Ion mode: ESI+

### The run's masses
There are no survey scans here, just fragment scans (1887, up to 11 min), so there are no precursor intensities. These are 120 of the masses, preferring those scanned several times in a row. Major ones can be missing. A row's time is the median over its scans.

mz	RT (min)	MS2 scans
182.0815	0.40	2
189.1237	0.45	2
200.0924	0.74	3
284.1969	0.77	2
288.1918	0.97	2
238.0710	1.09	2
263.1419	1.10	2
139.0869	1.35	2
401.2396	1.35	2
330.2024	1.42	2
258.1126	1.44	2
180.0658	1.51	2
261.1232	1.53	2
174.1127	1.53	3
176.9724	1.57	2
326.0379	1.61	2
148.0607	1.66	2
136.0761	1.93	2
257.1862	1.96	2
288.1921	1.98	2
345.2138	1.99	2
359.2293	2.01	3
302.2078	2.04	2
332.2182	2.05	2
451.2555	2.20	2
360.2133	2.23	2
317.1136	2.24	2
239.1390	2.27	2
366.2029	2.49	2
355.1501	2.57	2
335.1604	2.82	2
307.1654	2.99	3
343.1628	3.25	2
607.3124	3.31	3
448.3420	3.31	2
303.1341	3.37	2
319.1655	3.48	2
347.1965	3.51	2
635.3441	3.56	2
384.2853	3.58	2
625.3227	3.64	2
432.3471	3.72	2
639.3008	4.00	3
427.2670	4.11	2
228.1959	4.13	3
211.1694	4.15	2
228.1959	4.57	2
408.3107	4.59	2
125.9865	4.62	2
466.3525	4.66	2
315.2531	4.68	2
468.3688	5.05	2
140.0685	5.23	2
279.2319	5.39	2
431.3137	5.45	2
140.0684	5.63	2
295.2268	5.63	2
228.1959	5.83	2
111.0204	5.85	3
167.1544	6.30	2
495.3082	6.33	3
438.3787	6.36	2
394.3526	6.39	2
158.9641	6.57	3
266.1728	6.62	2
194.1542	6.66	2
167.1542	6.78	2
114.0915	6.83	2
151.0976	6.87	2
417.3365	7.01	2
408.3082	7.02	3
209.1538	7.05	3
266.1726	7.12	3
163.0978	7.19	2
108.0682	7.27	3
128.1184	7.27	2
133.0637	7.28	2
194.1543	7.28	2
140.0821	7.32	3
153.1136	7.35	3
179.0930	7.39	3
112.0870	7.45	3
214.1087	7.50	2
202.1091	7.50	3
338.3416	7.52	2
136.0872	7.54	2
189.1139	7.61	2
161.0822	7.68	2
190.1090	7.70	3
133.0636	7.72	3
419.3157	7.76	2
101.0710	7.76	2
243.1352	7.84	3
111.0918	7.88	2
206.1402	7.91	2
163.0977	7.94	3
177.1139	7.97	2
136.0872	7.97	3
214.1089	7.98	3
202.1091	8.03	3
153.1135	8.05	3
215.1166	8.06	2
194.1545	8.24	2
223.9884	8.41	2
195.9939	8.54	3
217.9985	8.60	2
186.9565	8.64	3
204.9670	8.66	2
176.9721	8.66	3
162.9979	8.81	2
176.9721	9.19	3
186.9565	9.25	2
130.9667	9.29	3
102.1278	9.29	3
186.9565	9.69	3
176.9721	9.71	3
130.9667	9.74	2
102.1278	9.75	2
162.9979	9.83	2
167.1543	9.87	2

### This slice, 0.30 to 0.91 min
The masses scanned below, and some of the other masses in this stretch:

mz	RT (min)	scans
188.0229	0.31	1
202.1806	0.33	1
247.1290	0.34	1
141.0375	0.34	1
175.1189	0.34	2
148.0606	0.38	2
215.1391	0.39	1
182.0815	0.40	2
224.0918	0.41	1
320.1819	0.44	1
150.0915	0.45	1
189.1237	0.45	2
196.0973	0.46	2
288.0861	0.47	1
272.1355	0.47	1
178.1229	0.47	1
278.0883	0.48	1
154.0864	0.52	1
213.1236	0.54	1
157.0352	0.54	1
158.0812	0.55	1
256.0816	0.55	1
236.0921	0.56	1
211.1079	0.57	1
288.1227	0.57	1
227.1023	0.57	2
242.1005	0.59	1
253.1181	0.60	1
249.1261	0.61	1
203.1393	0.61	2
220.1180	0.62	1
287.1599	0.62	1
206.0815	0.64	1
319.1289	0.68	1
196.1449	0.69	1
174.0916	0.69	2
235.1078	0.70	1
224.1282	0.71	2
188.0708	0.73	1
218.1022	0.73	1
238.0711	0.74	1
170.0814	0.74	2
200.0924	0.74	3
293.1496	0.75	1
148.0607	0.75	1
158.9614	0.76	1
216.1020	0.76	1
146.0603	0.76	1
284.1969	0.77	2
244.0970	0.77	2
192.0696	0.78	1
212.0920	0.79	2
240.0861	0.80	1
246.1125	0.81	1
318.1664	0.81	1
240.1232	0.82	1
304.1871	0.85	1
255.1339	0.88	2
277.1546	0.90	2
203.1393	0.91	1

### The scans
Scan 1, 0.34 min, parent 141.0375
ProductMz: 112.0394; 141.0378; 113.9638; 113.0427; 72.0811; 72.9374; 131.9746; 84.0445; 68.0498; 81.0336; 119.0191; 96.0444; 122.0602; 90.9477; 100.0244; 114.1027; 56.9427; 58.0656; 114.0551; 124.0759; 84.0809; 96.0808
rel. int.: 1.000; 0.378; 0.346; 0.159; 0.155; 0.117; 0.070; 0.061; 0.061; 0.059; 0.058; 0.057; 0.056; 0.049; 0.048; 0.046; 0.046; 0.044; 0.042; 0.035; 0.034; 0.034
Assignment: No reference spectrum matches. No formula scored well. By mass alone: 81.0336 C5H5O+, 68.0498 C4H6N+.

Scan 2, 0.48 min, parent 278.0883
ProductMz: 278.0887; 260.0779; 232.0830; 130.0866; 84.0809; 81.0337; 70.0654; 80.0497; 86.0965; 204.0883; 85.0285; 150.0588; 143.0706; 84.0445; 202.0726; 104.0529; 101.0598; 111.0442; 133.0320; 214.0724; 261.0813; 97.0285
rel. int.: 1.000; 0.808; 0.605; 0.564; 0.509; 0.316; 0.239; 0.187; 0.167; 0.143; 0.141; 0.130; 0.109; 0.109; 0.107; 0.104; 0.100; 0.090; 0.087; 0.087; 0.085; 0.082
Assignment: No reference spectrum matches. Candidate ion formulas, none certain: C11H20NO3S2+ 0.23. Precursor loses H2O to 260.0779, CH2O2 to 232.0830, CH2O2 + H2O to 214.0724, C2H2O3 to 204.0883. By mass alone: 143.0706 C7H11O3+, 130.0866 C6H12NO2+, 111.0442 C6H7O2+, 101.0598 C5H9O2+, 97.0285 C5H5O2+, 86.0965 C5H12N+, 85.0285 C4H5O2+, 84.0809 C5H10N+, 84.0445 C4H6NO+, 81.0337 C5H5O+, 80.0497 C5H6N+, 70.0654 C4H8N+. Possible markers: 86.0965 (leucine or isoleucine immonium), 84.0809 (lysine or pipecolate immonium), 70.0654 (proline immonium).

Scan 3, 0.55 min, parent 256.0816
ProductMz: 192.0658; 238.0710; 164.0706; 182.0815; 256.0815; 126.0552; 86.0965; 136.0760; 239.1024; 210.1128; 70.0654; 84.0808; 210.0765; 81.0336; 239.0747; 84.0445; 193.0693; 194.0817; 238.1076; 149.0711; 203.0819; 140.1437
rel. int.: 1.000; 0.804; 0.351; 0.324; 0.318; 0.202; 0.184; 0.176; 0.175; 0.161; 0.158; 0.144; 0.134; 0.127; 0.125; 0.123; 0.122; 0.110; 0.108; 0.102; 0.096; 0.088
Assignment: Likely formula C11H13NO6 ([M+H]+, ion C11H14NO6+). Class: Carboxylic acids and derivatives.
Assigned peaks:
- 70.0654 C4H8N+
- 81.0336 C5H5O+
- 84.0445 C4H6NO+
- 84.0808 C5H10N+
- 126.0552 C6H8NO2+
- 136.0760 C8H10NO+
- 164.0706 C9H10NO2+ (loss of C2H4O4)
- 182.0815 C9H12NO3+ (loss of C2H2O3)
- 192.0658 C10H10NO3+ (loss of CH2O2 + H2O)
- 194.0817 C10H12NO3+ (loss of CH2O3)
- 210.0765 C10H12NO4+ (loss of CH2O2)
- 238.0710 C11H12NO5+ (loss of H2O)
- 256.0815 precursor
Structure candidates for C11H13NO6 [M+H]+, most likely first:
- 2-(3,4-dimethyl-2,5-dioxopyrrol-1-yl)pentanedioic acid, CC1=C(C)C(=O)N(C(CCC(=O)O)C(=O)O)C1=O (0.11)
- other (0.89)

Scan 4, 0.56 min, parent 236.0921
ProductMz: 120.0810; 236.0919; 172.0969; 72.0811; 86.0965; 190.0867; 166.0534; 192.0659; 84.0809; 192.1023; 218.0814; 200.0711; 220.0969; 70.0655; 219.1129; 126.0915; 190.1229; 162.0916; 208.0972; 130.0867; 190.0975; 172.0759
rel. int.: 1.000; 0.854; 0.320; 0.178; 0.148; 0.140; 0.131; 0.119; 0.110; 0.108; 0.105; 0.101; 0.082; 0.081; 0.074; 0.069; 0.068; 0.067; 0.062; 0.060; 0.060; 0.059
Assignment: Composition C12H14NO4+; not identified further.
Assigned peaks:
- 70.0655 C4H8N+
- 72.0811 C4H10N+
- 84.0809 C5H10N+
- 120.0810 C8H10N+
- 162.0916 C10H12NO+ (loss of C2H2O3)
- 172.0759 C11H10NO+ (loss of CH2O2 + H2O)
- 190.0867 C11H12NO2+ (loss of CH2O2)
- 192.0659 C10H10NO3+ (loss of C2H4O)
- 192.1023 C11H14NO2+ (loss of CO2)
- 200.0711 C12H10NO2+ (loss of 2 H2O)
- 208.0972 C11H14NO3+ (loss of CO)
- 218.0814 C12H12NO3+ (loss of H2O)
- 236.0919 precursor

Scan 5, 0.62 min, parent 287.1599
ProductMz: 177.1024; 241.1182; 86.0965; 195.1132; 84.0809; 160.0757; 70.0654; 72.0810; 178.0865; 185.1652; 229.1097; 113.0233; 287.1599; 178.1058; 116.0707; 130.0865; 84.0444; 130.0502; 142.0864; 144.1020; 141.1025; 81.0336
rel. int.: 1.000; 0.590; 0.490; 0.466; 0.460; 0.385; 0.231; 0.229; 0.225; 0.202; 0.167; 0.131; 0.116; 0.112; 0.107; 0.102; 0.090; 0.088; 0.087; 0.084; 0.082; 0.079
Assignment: Ion formula probably C13H23N2O5+.
Assigned peaks:
- 70.0654 C4H8N+
- 72.0810 C4H10N+
- 81.0336 C5H5O+
- 84.0444 C4H6NO+
- 84.0809 C5H10N+
- 86.0965 C5H12N+
- 113.0233 C5H5O3+
- 116.0707 C5H10NO2+
- 130.0502 C5H8NO3+
- 130.0865 C6H12NO2+
- 141.1025 C7H13N2O+
- 142.0864 C7H12NO2+
- 144.1020 C7H14NO2+
- 160.0757 C10H10NO+
- 177.1024 C10H13N2O+
- 178.0865 C10H12NO2+
- 185.1652 C10H21N2O+
- 195.1132 C10H15N2O2+ (loss of C3H8O3)
- 241.1182 C11H17N2O4+ (loss of C2H6O)
- 287.1599 precursor

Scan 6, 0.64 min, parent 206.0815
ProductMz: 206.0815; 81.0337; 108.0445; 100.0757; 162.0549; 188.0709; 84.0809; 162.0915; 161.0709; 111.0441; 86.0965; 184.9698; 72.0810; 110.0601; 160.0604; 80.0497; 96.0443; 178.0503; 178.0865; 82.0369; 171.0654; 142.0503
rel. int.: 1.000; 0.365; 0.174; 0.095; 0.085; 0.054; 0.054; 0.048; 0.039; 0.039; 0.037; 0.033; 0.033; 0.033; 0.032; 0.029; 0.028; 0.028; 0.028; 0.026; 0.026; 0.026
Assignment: Ion formula probably C11H12NO3+.
Assigned peaks:
- 80.0497 C5H6N+
- 81.0337 C5H5O+
- 96.0443 C5H6NO+
- 108.0445 C6H6NO+ (loss of C5H6O2)
- 110.0601 C6H8NO+ (loss of C5H4O2)
- 111.0441 C6H7O2+ (loss of C5H5NO)
- 142.0503 C6H8NO3+ (loss of C5H4)
- 162.0549 C9H8NO2+ (loss of C2H4O)
- 162.0915 C10H12NO+ (loss of CO2)
- 178.0503 C9H8NO3+ (loss of C2H4)
- 178.0865 C10H12NO2+ (loss of CO)
- 188.0709 C11H10NO2+ (loss of H2O)
- 206.0815 precursor

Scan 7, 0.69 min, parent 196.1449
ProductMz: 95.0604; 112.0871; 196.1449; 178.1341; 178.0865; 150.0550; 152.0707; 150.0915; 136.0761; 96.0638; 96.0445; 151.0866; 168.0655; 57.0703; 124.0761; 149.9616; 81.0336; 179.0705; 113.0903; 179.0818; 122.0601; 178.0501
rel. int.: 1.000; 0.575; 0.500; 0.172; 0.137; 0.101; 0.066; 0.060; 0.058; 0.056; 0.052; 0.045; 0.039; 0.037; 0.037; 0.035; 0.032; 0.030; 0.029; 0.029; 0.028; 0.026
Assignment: Likely formula C10H17N3O ([M+H]+, ion C10H18N3O+). Class: Fatty Acyls.
Assigned peaks:
- 95.0604 C5H7N2+
- 96.0445 C5H6NO+
- 112.0871 C5H10N3+ (loss of C5H8O)
- 136.0761 C8H10NO+ (loss of C2H8N2)
- 150.0915 C9H12NO+ (loss of CH6N2)
- 151.0866 C8H11N2O+ (loss of C2H7N)
- 178.1341 C10H16N3+ (loss of H2O)
- 196.1449 precursor

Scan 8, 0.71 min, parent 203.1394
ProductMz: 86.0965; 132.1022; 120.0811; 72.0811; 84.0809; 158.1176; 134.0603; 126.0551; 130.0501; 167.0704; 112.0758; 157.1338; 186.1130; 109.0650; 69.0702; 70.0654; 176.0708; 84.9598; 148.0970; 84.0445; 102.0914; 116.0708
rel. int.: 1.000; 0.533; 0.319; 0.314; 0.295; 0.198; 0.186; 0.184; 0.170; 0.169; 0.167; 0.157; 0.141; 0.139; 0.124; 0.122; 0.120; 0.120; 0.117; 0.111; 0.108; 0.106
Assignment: Likely formula C9H18N2O3 ([M+H]+, ion C9H19N2O3+).
Assigned peaks:
- 69.0702 C5H9+
- 70.0654 C4H8N+
- 72.0811 C4H10N+
- 84.0445 C4H6NO+
- 84.0809 C5H10N+
- 86.0965 C5H12N+
- 102.0914 C5H12NO+
- 109.0650 C7H9O+
- 112.0758 C6H10NO+ (loss of C3H9NO2)
- 116.0708 C5H10NO2+ (loss of C4H9NO)
- 120.0811 C8H10N+
- 126.0551 C6H8NO2+
- 130.0501 C5H8NO3+ (loss of C4H11N)
- 132.1022 C6H14NO2+ (loss of C3H5NO)
- 148.0970 C6H14NO3+ (loss of C3H5N)
- 157.1338 C8H17N2O+ (loss of CH2O2)
- 158.1176 C8H16NO2+ (loss of CH3NO)
- 186.1130 C9H16NO3+ (loss of NH3)
Structure candidates for C9H18N2O3 [M+H]+, most likely first:
- Ala-Ile, CCC(C)C(NC(=O)C(C)N)C(=O)O (0.06)
- Ala-Leu, CC(C)CC(NC(=O)C(C)N)C(=O)O (0.04)
- 2-(3-aminopropanoylamino)-3-methylpentanoic acid, CCC(C)C(NC(=O)CCN)C(=O)O (0.04)
- other (0.86)

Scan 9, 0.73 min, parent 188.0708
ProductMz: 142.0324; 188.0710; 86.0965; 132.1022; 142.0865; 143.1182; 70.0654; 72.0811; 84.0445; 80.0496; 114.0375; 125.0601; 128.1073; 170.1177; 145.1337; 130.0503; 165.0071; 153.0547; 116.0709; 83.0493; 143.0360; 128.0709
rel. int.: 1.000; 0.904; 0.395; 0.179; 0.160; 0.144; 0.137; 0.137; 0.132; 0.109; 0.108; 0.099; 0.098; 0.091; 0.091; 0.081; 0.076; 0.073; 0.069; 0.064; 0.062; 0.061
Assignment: Ion formula probably C11H10NO2+. Much of the strong signal is not assigned to this ion.

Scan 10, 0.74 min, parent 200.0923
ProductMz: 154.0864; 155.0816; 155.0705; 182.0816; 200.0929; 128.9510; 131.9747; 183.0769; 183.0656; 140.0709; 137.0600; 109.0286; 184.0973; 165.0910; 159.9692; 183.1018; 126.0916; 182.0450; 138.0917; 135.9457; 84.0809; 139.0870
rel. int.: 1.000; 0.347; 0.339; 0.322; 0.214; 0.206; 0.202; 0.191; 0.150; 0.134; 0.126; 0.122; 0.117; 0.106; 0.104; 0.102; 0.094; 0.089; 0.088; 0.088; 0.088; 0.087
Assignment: Composition C9H14NO4+; not identified further. This scan alone may not settle the call.
Assigned peaks:
- 84.0809 C5H10N+
- 109.0286 C6H5O2+ (loss of C3H9NO2)
- 126.0916 C7H12NO+ (loss of C2H2O3)
- 137.0600 C8H9O2+ (loss of CH5NO2)
- 138.0917 C8H12NO+ (loss of CH2O3)
- 140.0709 C7H10NO2+ (loss of C2H4O2)
- 154.0864 C8H12NO2+ (loss of CH2O2)
- 155.0705 C8H11O3+ (loss of CH3NO)
- 182.0816 C9H12NO3+ (loss of H2O)
- 183.0656 C9H11O4+ (loss of NH3)
- 200.0929 precursor

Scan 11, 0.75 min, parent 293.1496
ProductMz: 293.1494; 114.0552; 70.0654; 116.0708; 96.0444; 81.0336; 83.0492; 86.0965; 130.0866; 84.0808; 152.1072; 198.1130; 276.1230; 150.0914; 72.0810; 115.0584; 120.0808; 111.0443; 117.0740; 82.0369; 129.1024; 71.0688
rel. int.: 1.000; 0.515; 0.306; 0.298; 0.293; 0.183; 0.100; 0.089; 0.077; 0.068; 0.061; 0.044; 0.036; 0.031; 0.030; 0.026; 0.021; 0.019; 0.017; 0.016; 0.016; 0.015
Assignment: Ion formula probably C15H21N2O4+. The call may need more than this one scan.
Assigned peaks:
- 70.0654 C4H8N+
- 72.0810 C4H10N+
- 81.0336 C5H5O+
- 83.0492 C5H7O+
- 84.0808 C5H10N+
- 86.0965 C5H12N+
- 96.0444 C5H6NO+
- 114.0552 C5H8NO2+
- 116.0708 C5H10NO2+
- 120.0808 C8H10N+
- 130.0866 C6H12NO2+
- 150.0914 C9H12NO+
- 152.1072 C9H14NO+
- 198.1130 C10H16NO3+ (loss of C5H5NO)
- 276.1230 C15H18NO4+ (loss of NH3)
- 293.1494 precursor

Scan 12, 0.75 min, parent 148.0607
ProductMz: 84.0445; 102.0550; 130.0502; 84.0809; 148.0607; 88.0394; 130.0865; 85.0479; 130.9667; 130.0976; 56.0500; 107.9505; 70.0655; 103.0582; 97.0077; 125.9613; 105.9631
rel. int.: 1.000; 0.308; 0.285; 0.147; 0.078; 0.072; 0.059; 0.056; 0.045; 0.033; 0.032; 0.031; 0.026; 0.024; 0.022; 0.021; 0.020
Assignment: [M+H]+ of glutamic acid (C5H9NO4); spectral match. NC(CCC(=O)O)C(=O)O. Class: Carboxylic acids and derivatives.
Assigned peaks:
- 56.0500 C3H6N+ (loss of C2H4O4)
- 84.0445 C4H6NO+ (loss of CH2O2 + H2O)
- 102.0550 C4H8NO2+ (loss of CH2O2)
- 130.0502 C5H8NO3+ (loss of H2O)
- 148.0607 precursor

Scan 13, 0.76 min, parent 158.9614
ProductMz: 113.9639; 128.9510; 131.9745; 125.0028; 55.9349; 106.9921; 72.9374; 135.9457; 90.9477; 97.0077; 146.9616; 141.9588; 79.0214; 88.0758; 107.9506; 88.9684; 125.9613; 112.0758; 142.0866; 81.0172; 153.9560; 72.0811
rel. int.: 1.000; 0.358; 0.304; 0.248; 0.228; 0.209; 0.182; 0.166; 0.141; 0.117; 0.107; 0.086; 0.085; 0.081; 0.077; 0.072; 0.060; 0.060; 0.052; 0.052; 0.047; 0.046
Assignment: Likely salt cluster ion.

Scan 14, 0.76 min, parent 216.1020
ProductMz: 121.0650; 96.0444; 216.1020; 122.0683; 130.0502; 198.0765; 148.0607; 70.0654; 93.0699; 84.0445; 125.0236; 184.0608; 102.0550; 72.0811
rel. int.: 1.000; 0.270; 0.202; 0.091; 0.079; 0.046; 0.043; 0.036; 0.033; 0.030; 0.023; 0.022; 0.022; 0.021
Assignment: Ion formula probably C13H14NO2+.
Assigned peaks:
- 96.0444 C5H6NO+
- 121.0650 C8H9O+ (loss of C5H5NO)
- 216.1020 precursor

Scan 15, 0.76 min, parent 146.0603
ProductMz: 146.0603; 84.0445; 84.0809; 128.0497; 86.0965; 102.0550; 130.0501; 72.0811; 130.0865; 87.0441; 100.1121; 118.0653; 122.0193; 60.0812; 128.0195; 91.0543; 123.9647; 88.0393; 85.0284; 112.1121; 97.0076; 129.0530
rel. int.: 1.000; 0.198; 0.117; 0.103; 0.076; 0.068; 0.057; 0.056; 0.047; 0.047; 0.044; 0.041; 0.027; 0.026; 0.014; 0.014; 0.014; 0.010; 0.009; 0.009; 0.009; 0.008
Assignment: Composition C9H8NO+; not identified further. This scan alone may not settle the call.

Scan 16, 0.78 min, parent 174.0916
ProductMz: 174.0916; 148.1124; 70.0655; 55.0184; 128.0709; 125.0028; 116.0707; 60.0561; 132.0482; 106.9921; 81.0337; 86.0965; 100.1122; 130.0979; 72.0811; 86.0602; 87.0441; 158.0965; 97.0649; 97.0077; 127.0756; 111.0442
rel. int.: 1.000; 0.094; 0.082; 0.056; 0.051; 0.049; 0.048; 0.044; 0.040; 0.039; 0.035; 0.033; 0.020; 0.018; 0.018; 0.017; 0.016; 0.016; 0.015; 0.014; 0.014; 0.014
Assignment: Ion formula probably C11H12NO+. This scan alone may not settle the call.

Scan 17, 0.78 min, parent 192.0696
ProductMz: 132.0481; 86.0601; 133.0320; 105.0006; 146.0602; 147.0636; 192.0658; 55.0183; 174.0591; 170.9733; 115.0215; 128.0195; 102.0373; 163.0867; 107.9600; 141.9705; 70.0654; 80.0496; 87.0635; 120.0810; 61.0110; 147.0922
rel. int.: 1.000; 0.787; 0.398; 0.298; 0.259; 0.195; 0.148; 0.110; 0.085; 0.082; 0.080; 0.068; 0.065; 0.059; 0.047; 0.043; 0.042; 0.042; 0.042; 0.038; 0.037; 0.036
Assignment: Likely 3-(2-acetamidoethylsulfanyl)propanoic acid, CC(=O)NCCSCCC(=O)O (C7H13NO3S, [M+H]+). Class: Carboxylic acids and derivatives.
Assigned peaks:
- 55.0183 C3H3O+
- 70.0654 C4H8N+
- 80.0496 C5H6N+
- 86.0601 C4H8NO+ from *CCNC(C)=O
- 102.0373 C4H8NS+ (loss of C3H6O3)
- 105.0006 C3H5O2S+ (loss of C4H9NO)
- 115.0215 C5H7OS+ (loss of C2H7NO2)
- 132.0481 C5H10NOS+ from *CSCCNC(C)=O
- 133.0320 C5H9O2S+ from *CCSCCC(=O)O
- 174.0591 C7H12NO2S+ (loss of H2O)
Structure candidates for C7H13NO3S [M+H]+, most likely first:
- 3-(2-acetamidoethylsulfanyl)propanoic acid, CC(=O)NCCSCCC(=O)O (0.71)
- other (0.29)

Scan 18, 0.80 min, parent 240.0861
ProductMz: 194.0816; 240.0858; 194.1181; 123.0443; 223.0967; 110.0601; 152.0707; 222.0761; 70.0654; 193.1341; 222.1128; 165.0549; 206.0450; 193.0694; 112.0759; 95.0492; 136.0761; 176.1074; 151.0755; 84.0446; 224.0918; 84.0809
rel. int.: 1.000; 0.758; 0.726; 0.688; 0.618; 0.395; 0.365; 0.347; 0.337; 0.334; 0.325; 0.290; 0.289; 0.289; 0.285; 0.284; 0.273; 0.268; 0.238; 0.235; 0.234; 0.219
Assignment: Ion formula probably C11H14NO5+.
Assigned peaks:
- 70.0654 C4H8N+
- 84.0446 C4H6NO+
- 84.0809 C5H10N+
- 95.0492 C6H7O+
- 110.0601 C6H8NO+
- 112.0759 C6H10NO+
- 123.0443 C7H7O2+
- 136.0761 C8H10NO+
- 151.0755 C9H11O2+ (loss of C2H3NO3)
- 152.0707 C8H10NO2+ (loss of C3H4O3)
- 165.0549 C9H9O3+ (loss of C2H5NO2)
- 194.0816 C10H12NO3+ (loss of CH2O2)
- 206.0450 C10H8NO4+
- 222.0761 C11H12NO4+ (loss of H2O)
- 240.0858 precursor

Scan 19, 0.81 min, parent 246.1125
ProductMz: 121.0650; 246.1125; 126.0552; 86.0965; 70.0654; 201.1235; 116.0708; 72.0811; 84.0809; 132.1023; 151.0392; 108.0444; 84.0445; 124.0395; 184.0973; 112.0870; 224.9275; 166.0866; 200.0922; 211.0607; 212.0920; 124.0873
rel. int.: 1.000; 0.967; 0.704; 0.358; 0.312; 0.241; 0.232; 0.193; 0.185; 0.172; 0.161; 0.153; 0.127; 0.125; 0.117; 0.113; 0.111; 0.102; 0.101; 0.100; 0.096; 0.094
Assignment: Composition C14H16NO3+; not identified further.
Assigned peaks:
- 70.0654 C4H8N+
- 72.0811 C4H10N+
- 84.0445 C4H6NO+
- 84.0809 C5H10N+
- 108.0444 C6H6NO+
- 116.0708 C5H10NO2+
- 121.0650 C8H9O+
- 124.0395 C6H6NO2+
- 126.0552 C6H8NO2+
- 151.0392 C8H7O3+ (loss of C6H9N)
- 166.0866 C9H12NO2+ (loss of C5H4O)
- 246.1125 precursor

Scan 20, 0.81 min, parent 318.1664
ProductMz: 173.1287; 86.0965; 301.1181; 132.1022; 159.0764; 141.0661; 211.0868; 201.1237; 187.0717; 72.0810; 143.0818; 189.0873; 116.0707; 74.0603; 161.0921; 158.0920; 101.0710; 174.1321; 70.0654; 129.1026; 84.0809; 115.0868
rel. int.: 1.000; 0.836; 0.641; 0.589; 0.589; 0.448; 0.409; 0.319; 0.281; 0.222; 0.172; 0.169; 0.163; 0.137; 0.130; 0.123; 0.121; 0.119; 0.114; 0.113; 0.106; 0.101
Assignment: Likely formula C13H23N3O6 ([M+H]+, ion C13H24N3O6+).
Assigned peaks:
- 70.0654 C4H8N+
- 72.0810 C4H10N+
- 74.0603 C3H8NO+
- 84.0809 C5H10N+
- 86.0965 C5H12N+
- 101.0710 C4H9N2O+
- 115.0868 C5H11N2O+
- 116.0707 C5H10NO2+
- 129.1026 C6H13N2O+
- 132.1022 C6H14NO2+
- 141.0661 C6H9N2O2+
- 143.0818 C6H11N2O2+
- 158.0920 C6H12N3O2+
- 159.0764 C6H11N2O3+
- 161.0921 C6H13N2O3+
- 173.1287 C8H17N2O2+
- 187.0717 C7H11N2O4+
- 189.0873 C7H13N2O4+
- 201.1237 C9H17N2O3+

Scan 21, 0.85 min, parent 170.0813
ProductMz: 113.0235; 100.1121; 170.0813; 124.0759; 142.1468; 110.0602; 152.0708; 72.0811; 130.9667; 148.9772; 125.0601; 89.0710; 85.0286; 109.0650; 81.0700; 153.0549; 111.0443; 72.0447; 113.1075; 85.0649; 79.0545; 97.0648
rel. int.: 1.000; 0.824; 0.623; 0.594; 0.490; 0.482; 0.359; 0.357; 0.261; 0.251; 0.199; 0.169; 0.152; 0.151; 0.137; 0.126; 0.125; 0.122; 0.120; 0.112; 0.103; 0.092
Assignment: Likely formula C8H11NO3 ([M+H]+, ion C8H12NO3+).
Assigned peaks:
- 72.0447 C3H6NO+ (loss of C5H6O2)
- 72.0811 C4H10N+ (loss of C4H2O3)
- 79.0545 C6H7+ (loss of C2H5NO3)
- 81.0700 C6H9+ (loss of C2H3NO3)
- 85.0286 C4H5O2+ (loss of C4H7NO)
- 85.0649 C5H9O+ (loss of C3H3NO2)
- 97.0648 C6H9O+ (loss of C2H3NO2)
- 109.0650 C7H9O+ (loss of CH3NO2)
- 110.0602 C6H8NO+ (loss of C2H4O2)
- 111.0443 C6H7O2+ (loss of C2H5NO)
- 113.0235 C5H5O3+ (loss of C3H7N)
- 124.0759 C7H10NO+ (loss of CH2O2)
- 125.0601 C7H9O2+ (loss of CH3NO)
- 152.0708 C8H10NO2+ (loss of H2O)
- 153.0549 C8H9O3+ (loss of NH3)
- 170.0813 precursor

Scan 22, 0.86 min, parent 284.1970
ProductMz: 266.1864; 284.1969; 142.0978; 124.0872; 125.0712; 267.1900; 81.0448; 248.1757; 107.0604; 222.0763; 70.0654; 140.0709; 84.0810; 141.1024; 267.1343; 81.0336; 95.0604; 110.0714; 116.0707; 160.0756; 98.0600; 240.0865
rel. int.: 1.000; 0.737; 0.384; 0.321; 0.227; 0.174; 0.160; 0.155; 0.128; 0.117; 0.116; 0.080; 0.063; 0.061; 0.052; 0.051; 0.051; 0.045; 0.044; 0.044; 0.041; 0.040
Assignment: Likely formula C14H25N3O3 ([M+H]+, ion C14H26N3O3+).
Assigned peaks:
- 70.0654 C4H8N+
- 81.0336 C5H5O+
- 81.0448 C4H5N2+
- 84.0810 C5H10N+
- 95.0604 C5H7N2+
- 98.0600 C5H8NO+
- 107.0604 C6H7N2+
- 110.0714 C5H8N3+
- 116.0707 C5H10NO2+
- 124.0872 C6H10N3+
- 125.0712 C6H9N2O+
- 140.0709 C7H10NO2+
- 141.1024 C7H13N2O+
- 142.0978 C6H12N3O+
- 248.1757 C14H22N3O+ (loss of 2 H2O)
- 266.1864 C14H24N3O2+ (loss of H2O)
- 284.1969 precursor
Structure candidates for C14H25N3O3 [M+H]+, most likely first:
- CCCCCC(O)CC(=O)NC(CO)Cc1cnc[nH]1 (in silico) (0.06)
- O=C(CCCCCCCO)NC(CO)Cc1cnc[nH]1 (in silico) (0.03)
- CCC(O)CCCCC(=O)NC(CO)Cc1cnc[nH]1 (in silico) (0.03)
- other (0.88)

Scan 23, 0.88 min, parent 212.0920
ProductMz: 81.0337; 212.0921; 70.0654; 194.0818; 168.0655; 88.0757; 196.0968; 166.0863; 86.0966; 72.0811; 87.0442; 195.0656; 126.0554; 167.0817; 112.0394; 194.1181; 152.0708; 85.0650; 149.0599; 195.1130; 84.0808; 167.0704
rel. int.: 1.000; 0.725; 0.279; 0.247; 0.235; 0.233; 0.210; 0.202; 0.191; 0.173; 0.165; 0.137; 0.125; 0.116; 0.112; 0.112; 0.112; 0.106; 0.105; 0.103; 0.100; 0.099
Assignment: Likely formula C10H13NO4 ([M+H]+, ion C10H14NO4+).
Assigned peaks:
- 70.0654 C4H8N+
- 72.0811 C4H10N+
- 81.0337 C5H5O+
- 84.0808 C5H10N+
- 85.0650 C5H9O+
- 87.0442 C4H7O2+
- 88.0757 C4H10NO+
- 112.0394 C5H6NO2+
- 126.0554 C6H8NO2+ (loss of C4H6O2)
- 149.0599 C9H9O2+ (loss of CH5NO2)
- 152.0708 C8H10NO2+ (loss of C2H4O2)
- 166.0863 C9H12NO2+ (loss of CH2O2)
- 167.0704 C9H11O3+ (loss of CH3NO)
- 168.0655 C8H10NO3+ (loss of C2H4O)
- 194.0818 C10H12NO3+ (loss of H2O)
- 195.0656 C10H11O4+ (loss of NH3)
- 212.0921 precursor

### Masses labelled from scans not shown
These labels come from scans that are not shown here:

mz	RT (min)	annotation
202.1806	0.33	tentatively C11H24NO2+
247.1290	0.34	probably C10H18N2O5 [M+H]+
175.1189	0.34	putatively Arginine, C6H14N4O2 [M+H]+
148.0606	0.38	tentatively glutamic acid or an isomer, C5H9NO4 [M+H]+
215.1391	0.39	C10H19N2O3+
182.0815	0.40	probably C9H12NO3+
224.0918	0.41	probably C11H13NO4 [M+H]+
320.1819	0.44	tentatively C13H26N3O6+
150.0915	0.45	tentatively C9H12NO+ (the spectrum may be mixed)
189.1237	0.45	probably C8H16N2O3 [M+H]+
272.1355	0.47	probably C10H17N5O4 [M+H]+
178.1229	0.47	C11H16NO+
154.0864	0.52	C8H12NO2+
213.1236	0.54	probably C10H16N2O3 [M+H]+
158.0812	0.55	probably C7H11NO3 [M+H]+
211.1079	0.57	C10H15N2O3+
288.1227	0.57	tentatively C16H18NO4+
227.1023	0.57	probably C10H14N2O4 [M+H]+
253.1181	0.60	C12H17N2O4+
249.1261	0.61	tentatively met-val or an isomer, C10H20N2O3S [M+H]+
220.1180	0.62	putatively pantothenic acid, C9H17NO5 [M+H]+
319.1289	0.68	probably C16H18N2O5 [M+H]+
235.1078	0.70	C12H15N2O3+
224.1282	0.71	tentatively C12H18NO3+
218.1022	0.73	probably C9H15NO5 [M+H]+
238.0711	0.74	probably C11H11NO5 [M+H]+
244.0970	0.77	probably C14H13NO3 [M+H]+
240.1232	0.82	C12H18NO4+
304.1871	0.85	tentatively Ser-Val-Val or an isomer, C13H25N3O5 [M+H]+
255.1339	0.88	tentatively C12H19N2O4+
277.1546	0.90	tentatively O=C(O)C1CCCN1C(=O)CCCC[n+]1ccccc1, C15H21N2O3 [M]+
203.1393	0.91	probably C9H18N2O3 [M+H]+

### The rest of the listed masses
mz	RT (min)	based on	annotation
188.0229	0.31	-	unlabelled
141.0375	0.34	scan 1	unlabelled
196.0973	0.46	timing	probably [M+H-NH3]+ of the molecule that gives 213.1236 (C10H16N2O3)
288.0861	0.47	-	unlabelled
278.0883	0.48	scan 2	unlabelled
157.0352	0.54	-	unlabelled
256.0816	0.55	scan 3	probably C11H13NO6 [M+H]+
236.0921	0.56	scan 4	C12H14NO4+
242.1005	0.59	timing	probably [M+Na]+ of the molecule that gives 220.1180 (putatively pantothenic acid)
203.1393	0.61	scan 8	probably C9H18N2O3 [M+H]+
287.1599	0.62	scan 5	tentatively C13H23N2O5+
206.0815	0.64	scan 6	tentatively C11H12NO3+
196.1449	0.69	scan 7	probably C10H17N3O [M+H]+
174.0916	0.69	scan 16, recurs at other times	tentatively C11H12NO+ (perhaps background, or a peak's tail)
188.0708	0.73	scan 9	tentatively C11H10NO2+ (the spectrum may be mixed)
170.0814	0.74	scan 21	probably C8H11NO3 [M+H]+
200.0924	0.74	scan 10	probably C9H14NO4+
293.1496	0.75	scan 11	tentatively C15H21N2O4+
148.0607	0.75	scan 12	putatively glutamic acid, C5H9NO4 [M+H]+
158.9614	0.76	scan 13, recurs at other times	probably a salt cluster ion (perhaps background, or a peak's tail)
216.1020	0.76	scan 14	tentatively C13H14NO2+
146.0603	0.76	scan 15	probably C9H8NO+
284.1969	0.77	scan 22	probably C14H25N3O3 [M+H]+
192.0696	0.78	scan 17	likely 3-(2-acetamidoethylsulfanyl)propanoic acid, C7H13NO3S [M+H]+
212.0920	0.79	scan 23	probably C10H13NO4 [M+H]+
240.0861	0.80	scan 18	tentatively C11H14NO5+
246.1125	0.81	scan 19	C14H16NO3+
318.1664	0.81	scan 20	probably C13H23N3O6 [M+H]+

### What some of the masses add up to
- At 0.54 min, 2 masses probably come from one molecule, C10H16N2O3: 213.1236 [M+H]+ and 196.0973 [M+H-NH3]+.
- At 0.62 min, 2 masses probably come from one molecule, putatively pantothenic acid (C9H17NO5): 220.1180 [M+H]+ and 242.1005 [M+Na]+.